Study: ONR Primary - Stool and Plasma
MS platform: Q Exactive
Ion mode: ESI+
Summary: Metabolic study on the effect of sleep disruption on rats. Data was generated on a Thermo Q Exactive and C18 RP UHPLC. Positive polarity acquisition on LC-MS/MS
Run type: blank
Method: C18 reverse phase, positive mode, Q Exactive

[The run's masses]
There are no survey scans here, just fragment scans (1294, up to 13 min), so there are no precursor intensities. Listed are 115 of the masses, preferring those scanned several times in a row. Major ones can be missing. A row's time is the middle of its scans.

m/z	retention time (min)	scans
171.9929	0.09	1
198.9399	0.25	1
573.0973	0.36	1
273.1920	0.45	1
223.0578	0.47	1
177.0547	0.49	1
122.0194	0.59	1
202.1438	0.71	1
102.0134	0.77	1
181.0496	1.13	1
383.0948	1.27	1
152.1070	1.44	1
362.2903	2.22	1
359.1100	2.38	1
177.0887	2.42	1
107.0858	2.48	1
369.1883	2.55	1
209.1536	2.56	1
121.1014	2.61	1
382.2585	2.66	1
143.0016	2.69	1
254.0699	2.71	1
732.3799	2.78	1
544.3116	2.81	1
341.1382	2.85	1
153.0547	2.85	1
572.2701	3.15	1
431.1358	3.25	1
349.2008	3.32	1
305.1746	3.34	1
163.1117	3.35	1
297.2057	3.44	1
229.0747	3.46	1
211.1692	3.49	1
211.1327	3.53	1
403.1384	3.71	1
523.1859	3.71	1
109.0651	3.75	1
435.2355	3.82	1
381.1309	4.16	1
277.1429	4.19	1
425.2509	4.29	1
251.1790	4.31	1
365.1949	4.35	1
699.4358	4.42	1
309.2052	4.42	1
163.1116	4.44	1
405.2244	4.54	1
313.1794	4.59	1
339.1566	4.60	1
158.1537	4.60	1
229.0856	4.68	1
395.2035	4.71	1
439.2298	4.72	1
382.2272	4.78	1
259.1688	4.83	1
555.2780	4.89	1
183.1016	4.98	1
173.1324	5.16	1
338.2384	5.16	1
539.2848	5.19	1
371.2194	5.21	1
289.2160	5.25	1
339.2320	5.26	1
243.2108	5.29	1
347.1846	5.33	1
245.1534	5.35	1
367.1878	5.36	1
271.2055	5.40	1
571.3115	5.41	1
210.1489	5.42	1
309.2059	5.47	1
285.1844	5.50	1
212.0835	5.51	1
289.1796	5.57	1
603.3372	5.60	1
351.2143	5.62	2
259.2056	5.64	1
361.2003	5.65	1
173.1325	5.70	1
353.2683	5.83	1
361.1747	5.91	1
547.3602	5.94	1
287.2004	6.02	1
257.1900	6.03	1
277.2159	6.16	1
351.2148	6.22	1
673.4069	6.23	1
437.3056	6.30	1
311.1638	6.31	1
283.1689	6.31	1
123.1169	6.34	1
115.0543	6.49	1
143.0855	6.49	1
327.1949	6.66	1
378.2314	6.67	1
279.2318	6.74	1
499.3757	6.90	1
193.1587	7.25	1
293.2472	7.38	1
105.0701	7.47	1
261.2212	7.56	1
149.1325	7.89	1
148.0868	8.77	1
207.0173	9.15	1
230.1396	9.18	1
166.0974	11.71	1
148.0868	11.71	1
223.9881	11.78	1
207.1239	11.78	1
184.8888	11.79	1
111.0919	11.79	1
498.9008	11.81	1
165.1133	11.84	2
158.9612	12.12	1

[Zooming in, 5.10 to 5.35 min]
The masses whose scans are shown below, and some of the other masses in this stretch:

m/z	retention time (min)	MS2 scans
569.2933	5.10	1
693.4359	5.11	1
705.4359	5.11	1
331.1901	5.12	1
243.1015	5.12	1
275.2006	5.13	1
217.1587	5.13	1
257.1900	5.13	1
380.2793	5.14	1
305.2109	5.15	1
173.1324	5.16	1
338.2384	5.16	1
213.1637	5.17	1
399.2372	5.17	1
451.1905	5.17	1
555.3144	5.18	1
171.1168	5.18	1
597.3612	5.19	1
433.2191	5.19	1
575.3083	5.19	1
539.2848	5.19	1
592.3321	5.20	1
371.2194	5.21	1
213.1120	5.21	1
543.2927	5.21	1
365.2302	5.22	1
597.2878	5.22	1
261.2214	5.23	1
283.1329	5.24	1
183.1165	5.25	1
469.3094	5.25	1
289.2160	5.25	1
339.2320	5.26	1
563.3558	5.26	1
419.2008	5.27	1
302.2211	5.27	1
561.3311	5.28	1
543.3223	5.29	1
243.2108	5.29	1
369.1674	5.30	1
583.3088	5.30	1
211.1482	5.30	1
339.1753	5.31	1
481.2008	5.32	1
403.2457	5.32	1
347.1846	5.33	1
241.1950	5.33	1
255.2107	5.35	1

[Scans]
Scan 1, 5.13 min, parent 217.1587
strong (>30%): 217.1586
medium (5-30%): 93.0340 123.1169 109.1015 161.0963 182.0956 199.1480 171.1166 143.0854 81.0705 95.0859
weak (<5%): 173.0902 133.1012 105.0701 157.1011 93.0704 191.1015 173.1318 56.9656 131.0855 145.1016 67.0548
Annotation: Composition C15H21O+; not identified further.
Fragment ions:
- 217.1586 precursor
- 199.1480 C15H19+ loss of H2O
- 173.1318 C13H17+ loss of C2H4O
- 171.1166 C13H15+ loss of C2H6O
- 161.0963 C11H13O+ loss of C4H8
- 157.1011 C12H13+ loss of C3H8O
- 145.1016 C11H13+ loss of C4H8O
- 143.0854 C11H11+ loss of C4H10O
- 133.1012 C10H13+ loss of C5H8O
- 131.0855 C10H11+ loss of C5H10O
- 123.1169 C9H15+ loss of C6H6O
- 109.1015 C8H13+
- 105.0701 C8H9+
- 95.0859 C7H11+
- 93.0704 C7H9+
- 93.0340 C6H5O+
- 81.0705 C6H9+
- 67.0548 C5H7+

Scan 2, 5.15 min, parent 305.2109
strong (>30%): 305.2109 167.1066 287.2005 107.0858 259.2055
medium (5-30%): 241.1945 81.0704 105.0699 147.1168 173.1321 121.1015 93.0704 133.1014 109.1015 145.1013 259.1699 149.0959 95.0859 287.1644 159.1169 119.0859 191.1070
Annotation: Ion C19H29O3+, likely [M+H]+ of C19H28O3; structure open.
Structure candidates for C19H28O3 [M+H]+, most likely first:
- 15-norlabda-8(20),12E-diene-14-carboxaldehyde-19-oic acid, C=C1CCC2C(C)(C(=O)O)CCCC2(C)C1CC=C(C)C=O, p=0.06
- C=C1OC23CCC4C(C)(C(=O)O)CCCC4(C)C2CCC1C3, p=0.04
- CC1(O)CC23CCC4C(CCCC4(C)C(=O)O)C2C=CC1C3, p=0.04
- not listed, p=0.86
Fragment ions:
- 305.2109 precursor
- 287.2005 C19H27O2+ loss of H2O
- 259.2055 C18H27O+ loss of CH2O2
- 259.1699 C17H23O2+ loss of C2H6O
- 241.1945 C18H25+ loss of CH2O2 + H2O
- 191.1070 C12H15O2+
- 173.1321 C13H17+
- 167.1066 C10H15O2+
- 159.1169 C12H15+
- 149.0959 C10H13O+
- 147.1168 C11H15+
- 145.1013 C11H13+
- 133.1014 C10H13+
- 121.1015 C9H13+
- 119.0859 C9H11+
- 109.1015 C8H13+
- 107.0858 C8H11+
- 105.0699 C8H9+
- 95.0859 C7H11+
- 93.0704 C7H9+
- 81.0704 C6H9+

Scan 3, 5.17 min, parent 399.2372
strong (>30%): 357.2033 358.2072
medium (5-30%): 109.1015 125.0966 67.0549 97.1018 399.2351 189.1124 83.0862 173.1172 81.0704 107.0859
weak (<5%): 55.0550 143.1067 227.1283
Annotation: Ion formula probably C21H35O7+. This scan alone may not settle the call. Much of the strong signal is not assigned to this ion.

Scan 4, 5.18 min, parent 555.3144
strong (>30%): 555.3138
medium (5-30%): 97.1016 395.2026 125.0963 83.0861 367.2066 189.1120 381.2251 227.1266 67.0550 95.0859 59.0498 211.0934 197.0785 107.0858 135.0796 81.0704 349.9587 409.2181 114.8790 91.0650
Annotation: Ion formula probably C27H48NaO10+. This ion alone may not settle the call.
Fragment ions:
- 555.3138 precursor
- 381.2251 C19H34NaO6+
- 227.1266 C10H20NaO4+
- 197.0785 C8H14NaO4+
- 189.1120 C9H17O4+
- 125.0963 C8H13O+
- 107.0858 C8H11+
- 97.1016 C7H13+
- 95.0859 C7H11+
- 83.0861 C6H11+
- 81.0704 C6H9+
- 67.0550 C5H7+
- 59.0498 C3H7O+

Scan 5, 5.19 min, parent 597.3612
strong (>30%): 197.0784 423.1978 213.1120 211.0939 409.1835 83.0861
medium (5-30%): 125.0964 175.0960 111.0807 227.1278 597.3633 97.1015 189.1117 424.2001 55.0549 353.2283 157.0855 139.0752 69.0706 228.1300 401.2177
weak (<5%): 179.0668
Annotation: Low-mass fragments fit 125.0964 C8H13O+, 111.0807 C7H11O+, 97.1015 C7H13+, 83.0861 C6H11+.

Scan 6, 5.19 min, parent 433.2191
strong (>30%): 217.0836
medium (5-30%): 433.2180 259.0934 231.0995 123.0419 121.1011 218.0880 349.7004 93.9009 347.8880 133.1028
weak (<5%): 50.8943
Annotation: Ion C22H34NaO7+, likely [M+Na]+ of C22H34O7; structure open.
Fragment ions:
- 433.2180 precursor
- 231.0995 C12H16NaO3+
- 217.0836 C11H14NaO3+
- 123.0419 C5H8NaO2+
- 121.1011 C9H13+

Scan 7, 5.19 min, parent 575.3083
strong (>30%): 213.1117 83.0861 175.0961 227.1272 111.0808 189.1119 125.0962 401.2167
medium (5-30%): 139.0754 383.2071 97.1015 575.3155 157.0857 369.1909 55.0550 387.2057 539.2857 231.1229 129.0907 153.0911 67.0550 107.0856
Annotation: Ion formula probably C28H47O12+.
Fragment ions:
- 539.2857 C28H43O10+ loss of 2 H2O
- 401.2167 C20H33O8+
- 383.2071 C20H31O7+
- 369.1909 C19H29O7+
- 231.1229 C11H19O5+
- 227.1272 C12H19O4+
- 213.1117 C11H17O4+
- 189.1119 C9H17O4+
- 175.0961 C8H15O4+
- 157.0857 C8H13O3+
- 153.0911 C9H13O2+
- 139.0754 C8H11O2+
- 129.0907 C7H13O2+
- 125.0962 C8H13O+
- 111.0808 C7H11O+
- 107.0856 C8H11+
- 97.1015 C7H13+
- 83.0861 C6H11+
- 67.0550 C5H7+
- 55.0550 C4H7+

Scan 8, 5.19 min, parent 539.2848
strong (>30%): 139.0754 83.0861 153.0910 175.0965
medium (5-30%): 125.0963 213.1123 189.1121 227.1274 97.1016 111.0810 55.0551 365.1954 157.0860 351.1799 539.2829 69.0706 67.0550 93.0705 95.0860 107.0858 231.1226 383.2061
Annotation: Composition C28H43O10+; not identified further.
Fragment ions:
- 539.2829 precursor
- 383.2061 C20H31O7+
- 365.1954 C20H29O6+
- 351.1799 C19H27O6+
- 231.1226 C11H19O5+
- 227.1274 C12H19O4+
- 213.1123 C11H17O4+
- 189.1121 C9H17O4+
- 175.0965 C8H15O4+
- 157.0860 C8H13O3+
- 153.0910 C9H13O2+
- 139.0754 C8H11O2+
- 125.0963 C8H13O+
- 111.0810 C7H11O+
- 107.0858 C8H11+
- 97.1016 C7H13+
- 95.0860 C7H11+
- 93.0705 C7H9+
- 83.0861 C6H11+
- 69.0706 C5H9+
- 67.0550 C5H7+
- 55.0551 C4H7+

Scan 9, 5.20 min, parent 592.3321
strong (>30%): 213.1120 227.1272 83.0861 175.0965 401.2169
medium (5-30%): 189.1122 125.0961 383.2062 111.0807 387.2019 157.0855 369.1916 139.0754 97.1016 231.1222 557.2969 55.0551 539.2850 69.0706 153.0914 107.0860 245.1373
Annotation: Ion formula probably C28H50NO12+.
Fragment ions:
- 557.2969 C28H45O11+ loss of H2O + NH3
- 539.2850 C28H43O10+ loss of 2 H2O + NH3
- 401.2169 C20H33O8+
- 387.2019 C19H31O8+
- 383.2062 C20H31O7+
- 369.1916 C19H29O7+
- 231.1222 C11H19O5+
- 227.1272 C12H19O4+
- 213.1120 C11H17O4+
- 189.1122 C9H17O4+
- 175.0965 C8H15O4+
- 157.0855 C8H13O3+
- 153.0914 C9H13O2+
- 139.0754 C8H11O2+
- 125.0961 C8H13O+
- 111.0807 C7H11O+
- 107.0860 C8H11+
- 97.1016 C7H13+
- 83.0861 C6H11+
- 69.0706 C5H9+
- 55.0551 C4H7+

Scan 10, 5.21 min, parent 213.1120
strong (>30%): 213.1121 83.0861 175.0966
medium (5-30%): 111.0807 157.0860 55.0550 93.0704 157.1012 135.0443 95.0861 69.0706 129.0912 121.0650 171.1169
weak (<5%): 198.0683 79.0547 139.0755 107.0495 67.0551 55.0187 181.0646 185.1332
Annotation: Composition C11H17O4+; not identified further.
Structure candidates, most likely first:
- 8-oxo-8-prop-2-ynoxyoctanoic acid, C#CCOC(=O)CCCCCCC(=O)O as [M+H]+, p=0.26
- 8-(oxiran-2-ylmethoxy)-8-oxooctanoic acid, O=C(O)CCCCCCC(=O)OCC1CO1 as [M+H-H2O]+, p=0.12
- not listed, p=0.62
Fragment ions:
- 213.1121 precursor
- 175.0966 C8H15O4+ loss of C3H2
- 157.0860 C8H13O3+ loss of C3H4O
- 139.0755 C8H11O2+ loss of C3H6O2
- 135.0443 C8H7O2+
- 129.0912 C7H13O2+ loss of C4H4O2
- 121.0650 C8H9O+ loss of C3H8O3
- 111.0807 C7H11O+
- 107.0495 C7H7O+
- 95.0861 C7H11+
- 93.0704 C7H9+
- 83.0861 C6H11+
- 79.0547 C6H7+
- 69.0706 C5H9+
- 67.0551 C5H7+
- 55.0550 C4H7+
- 55.0187 C3H3O+

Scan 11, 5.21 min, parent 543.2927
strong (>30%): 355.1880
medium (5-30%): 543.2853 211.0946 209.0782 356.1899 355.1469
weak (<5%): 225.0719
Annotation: Ion C29H44NaO8+, likely [M+Na]+ of C29H44O8; structure open.
Fragment ions:
- 355.1880 C20H28NaO4+
- 211.0946 C9H16NaO4+
- 209.0782 C9H14NaO4+

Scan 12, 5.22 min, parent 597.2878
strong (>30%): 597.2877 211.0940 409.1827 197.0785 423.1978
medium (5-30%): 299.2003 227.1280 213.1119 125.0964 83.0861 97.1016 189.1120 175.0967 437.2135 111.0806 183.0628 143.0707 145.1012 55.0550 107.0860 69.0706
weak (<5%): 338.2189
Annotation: Ion formula probably C28H46NaO12+.
Fragment ions:
- 597.2877 precursor
- 409.1827 C19H30NaO8+
- 299.2003 C20H27O2+
- 227.1280 C12H19O4+
- 213.1119 C11H17O4+
- 211.0940 C9H16NaO4+
- 197.0785 C8H14NaO4+
- 189.1120 C9H17O4+
- 183.0628 C7H12NaO4+
- 175.0967 C8H15O4+
- 145.1012 C11H13+
- 143.0707 C7H11O3+
- 125.0964 C8H13O+
- 111.0806 C7H11O+
- 107.0860 C8H11+
- 97.1016 C7H13+
- 83.0861 C6H11+
- 69.0706 C5H9+
- 55.0550 C4H7+

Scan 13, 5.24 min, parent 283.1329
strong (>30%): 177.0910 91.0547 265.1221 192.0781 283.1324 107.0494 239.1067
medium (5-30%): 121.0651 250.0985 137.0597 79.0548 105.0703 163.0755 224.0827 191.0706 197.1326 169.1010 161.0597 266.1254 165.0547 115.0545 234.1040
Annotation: Composition C18H19O3+; not identified further.
Fragment ions:
- 283.1324 precursor
- 265.1221 C18H17O2+ loss of H2O
- 250.0985 C17H14O2+•
- 239.1067 C16H15O2+ loss of C2H4O
- 224.0827 C15H12O2+•
- 197.1326 C15H17+ loss of C3H2O3
- 192.0781 C11H12O3+•
- 191.0706 C11H11O3+ loss of C7H8
- 177.0910 C11H13O2+
- 169.1010 C13H13+
- 165.0547 C9H9O3+
- 163.0755 C10H11O2+
- 161.0597 C10H9O2+
- 137.0597 C8H9O2+
- 121.0651 C8H9O+
- 115.0545 C9H7+
- 107.0494 C7H7O+
- 105.0703 C8H9+
- 91.0547 C7H7+
- 79.0548 C6H7+

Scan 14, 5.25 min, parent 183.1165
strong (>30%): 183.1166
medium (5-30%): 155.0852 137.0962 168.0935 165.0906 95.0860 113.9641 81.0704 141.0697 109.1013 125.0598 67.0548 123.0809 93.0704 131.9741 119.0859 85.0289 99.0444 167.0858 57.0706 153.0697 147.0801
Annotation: Ion formula probably C14H15+. Possibly formed in the source.

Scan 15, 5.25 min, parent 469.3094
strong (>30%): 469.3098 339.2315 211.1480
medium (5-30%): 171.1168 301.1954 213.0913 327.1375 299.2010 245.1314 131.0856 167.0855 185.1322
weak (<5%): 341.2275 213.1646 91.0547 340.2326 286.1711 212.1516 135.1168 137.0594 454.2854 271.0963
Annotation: Tentative formulas, best first: C33H41O2+, score 0.73. Assuming C33H41O2+: fragment formulas: 341.2275 C26H29+, 339.2315 C23H31O2+, 327.1375 C23H19O2+, 301.1954 C23H25+, 299.2010 C20H27O2+, 213.1646 C16H21+, 213.0913 C14H13O2+, 211.1480 C16H19+, 185.1322 C14H17+, 171.1168 C13H15+, 167.0855 C13H11+, 137.0594 C8H9O2+, 135.1168 C10H15+, 131.0856 C10H11+, 91.0547 C7H7+.

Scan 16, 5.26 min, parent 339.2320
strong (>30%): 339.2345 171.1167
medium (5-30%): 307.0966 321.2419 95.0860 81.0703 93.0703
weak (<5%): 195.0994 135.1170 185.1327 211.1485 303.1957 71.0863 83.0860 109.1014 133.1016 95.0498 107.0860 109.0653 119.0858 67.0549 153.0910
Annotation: Tentative formulas, best first: C23H31O2+, score 0.64. Assuming C23H31O2+: peaks explained: 211.1485 C16H19+, 185.1327 C14H17+, 171.1167 C13H15+, 153.0910 C9H13O2+, 135.1170 C10H15+, 133.1016 C10H13+, 119.0858 C9H11+, 109.1014 C8H13+, 109.0653 C7H9O+, 107.0860 C8H11+, 95.0860 C7H11+, 95.0498 C6H7O+, 93.0703 C7H9+, 83.0860 C6H11+, 81.0703 C6H9+, 71.0863 C5H11+, 67.0549 C5H7+.

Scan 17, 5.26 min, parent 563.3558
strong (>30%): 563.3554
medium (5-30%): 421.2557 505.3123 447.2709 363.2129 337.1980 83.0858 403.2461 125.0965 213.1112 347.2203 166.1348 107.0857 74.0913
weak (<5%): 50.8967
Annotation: Ion C30H52NaO8+, likely [M+Na]+ of C30H52O8; structure open.
Structure candidates for C30H52O8 [M+Na]+, most likely first:
- CC(C)(O)C=CCC(C)(O)C1CCC(C)(C2CCC(C3(C)CCC(C(C)(O)CC=CC(C)(C)OO)O3)O2)O1, p=0.23
- not listed, p=0.77
Fragment ions:
- 563.3554 precursor
- 421.2557 C22H38NaO6+
- 403.2461 C22H36NaO5+
- 347.2203 C19H32NaO4+
- 337.1980 C17H30NaO5+
- 125.0965 C8H13O+
- 107.0857 C8H11+
- 83.0858 C6H11+

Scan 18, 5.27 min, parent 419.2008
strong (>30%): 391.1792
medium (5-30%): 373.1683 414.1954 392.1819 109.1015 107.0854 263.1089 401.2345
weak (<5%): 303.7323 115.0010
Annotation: Low-mass fragments fit 109.1015 C8H13+, 107.0854 C8H11+.

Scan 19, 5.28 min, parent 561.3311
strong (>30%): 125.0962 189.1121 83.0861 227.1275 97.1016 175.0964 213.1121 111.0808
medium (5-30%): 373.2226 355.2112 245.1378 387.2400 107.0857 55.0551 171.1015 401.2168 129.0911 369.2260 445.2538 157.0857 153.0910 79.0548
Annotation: Low-mass fragments fit 171.1015 C9H15O3+, 157.0857 C8H13O3+, 129.0911 C7H13O2+, 125.0962 C8H13O+, 111.0808 C7H11O+, 107.0857 C8H11+, 97.1016 C7H13+, 83.0861 C6H11+.

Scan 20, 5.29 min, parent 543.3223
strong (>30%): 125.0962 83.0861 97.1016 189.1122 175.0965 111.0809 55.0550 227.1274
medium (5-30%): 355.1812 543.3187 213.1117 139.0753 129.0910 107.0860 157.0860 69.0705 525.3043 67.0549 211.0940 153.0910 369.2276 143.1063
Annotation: Low-mass fragments fit 157.0860 C8H13O3+, 129.0910 C7H13O2+, 125.0962 C8H13O+, 111.0809 C7H11O+, 107.0860 C8H11+, 97.1016 C7H13+, 83.0861 C6H11+, 69.0705 C5H9+.

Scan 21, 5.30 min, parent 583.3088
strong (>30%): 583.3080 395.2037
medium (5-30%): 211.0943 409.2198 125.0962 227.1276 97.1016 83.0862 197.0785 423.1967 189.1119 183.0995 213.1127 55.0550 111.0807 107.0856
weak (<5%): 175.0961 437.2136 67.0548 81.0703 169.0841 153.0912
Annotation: Ion formula probably C28H48NaO11+.
Fragment ions:
- 583.3080 precursor
- 409.2198 C20H34NaO7+
- 395.2037 C19H32NaO7+
- 227.1276 C12H19O4+
- 213.1127 C11H17O4+
- 211.0943 C9H16NaO4+
- 197.0785 C8H14NaO4+
- 189.1119 C9H17O4+
- 183.0995 C8H16NaO3+
- 175.0961 C8H15O4+
- 169.0841 C7H14NaO3+
- 153.0912 C9H13O2+
- 125.0962 C8H13O+
- 111.0807 C7H11O+
- 107.0856 C8H11+
- 97.1016 C7H13+
- 83.0862 C6H11+
- 81.0703 C6H9+
- 67.0548 C5H7+
- 55.0550 C4H7+

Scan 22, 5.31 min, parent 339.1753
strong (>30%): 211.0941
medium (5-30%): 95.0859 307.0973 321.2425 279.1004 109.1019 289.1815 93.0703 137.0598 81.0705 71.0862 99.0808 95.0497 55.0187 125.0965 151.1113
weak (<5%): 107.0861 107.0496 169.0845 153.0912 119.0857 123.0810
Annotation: Low-mass fragments fit 137.0598 C8H9O2+, 125.0965 C8H13O+, 99.0808 C6H11O+, 95.0859 C7H11+, 95.0497 C6H7O+, 93.0703 C7H9+, 81.0705 C6H9+.

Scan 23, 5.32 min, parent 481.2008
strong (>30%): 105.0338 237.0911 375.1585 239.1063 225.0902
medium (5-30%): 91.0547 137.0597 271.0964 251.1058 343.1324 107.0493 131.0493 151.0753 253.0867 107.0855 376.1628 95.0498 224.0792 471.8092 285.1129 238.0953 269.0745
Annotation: Ion C31H29O5+, likely [M+H]+ of C31H28O5; structure open.
Fragment ions:
- 375.1585 C24H23O4+
- 343.1324 C23H19O3+
- 285.1129 C17H17O4+
- 271.0964 C16H15O4+
- 253.0867 C16H13O3+
- 239.1063 C16H15O2+
- 237.0911 C16H13O2+
- 151.0753 C9H11O2+
- 137.0597 C8H9O2+
- 131.0493 C9H7O+
- 107.0855 C8H11+
- 107.0493 C7H7O+
- 105.0338 C7H5O+
- 95.0498 C6H7O+
- 91.0547 C7H7+

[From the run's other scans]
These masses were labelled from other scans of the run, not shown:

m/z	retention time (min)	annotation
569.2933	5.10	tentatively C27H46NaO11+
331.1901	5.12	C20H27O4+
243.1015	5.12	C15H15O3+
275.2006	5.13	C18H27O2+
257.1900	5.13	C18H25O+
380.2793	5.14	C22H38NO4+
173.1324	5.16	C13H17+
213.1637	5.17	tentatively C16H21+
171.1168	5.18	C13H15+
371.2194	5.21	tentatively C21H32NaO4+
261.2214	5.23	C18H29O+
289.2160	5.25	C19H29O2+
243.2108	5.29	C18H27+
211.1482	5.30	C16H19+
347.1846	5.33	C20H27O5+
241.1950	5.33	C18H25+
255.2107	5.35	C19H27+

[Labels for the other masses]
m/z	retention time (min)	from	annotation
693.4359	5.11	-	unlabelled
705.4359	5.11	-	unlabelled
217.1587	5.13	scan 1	C15H21O+
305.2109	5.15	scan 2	probably C19H28O3 [M+H]+
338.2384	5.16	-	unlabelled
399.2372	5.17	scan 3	tentatively C21H35O7+ (the spectrum may be mixed)
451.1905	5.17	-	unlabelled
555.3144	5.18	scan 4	tentatively C27H48NaO10+
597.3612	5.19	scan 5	unlabelled
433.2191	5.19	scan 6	probably C22H34O7 [M+Na]+
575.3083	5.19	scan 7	tentatively C28H47O12+
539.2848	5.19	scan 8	C28H43O10+
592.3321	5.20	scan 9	tentatively C28H50NO12+
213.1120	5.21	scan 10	C11H17O4+
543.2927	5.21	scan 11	probably C29H44O8 [M+Na]+
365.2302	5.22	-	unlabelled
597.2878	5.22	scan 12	tentatively C28H46NaO12+
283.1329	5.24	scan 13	C18H19O3+
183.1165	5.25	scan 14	tentatively C14H15+
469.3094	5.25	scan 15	unlabelled
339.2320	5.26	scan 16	unlabelled
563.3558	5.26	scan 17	probably C30H52O8 [M+Na]+
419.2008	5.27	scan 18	unlabelled
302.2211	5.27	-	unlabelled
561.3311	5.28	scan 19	unlabelled
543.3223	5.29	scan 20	unlabelled
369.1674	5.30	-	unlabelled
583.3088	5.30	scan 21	tentatively C28H48NaO11+
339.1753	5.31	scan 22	unlabelled
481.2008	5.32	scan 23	probably C31H28O5 [M+H]+
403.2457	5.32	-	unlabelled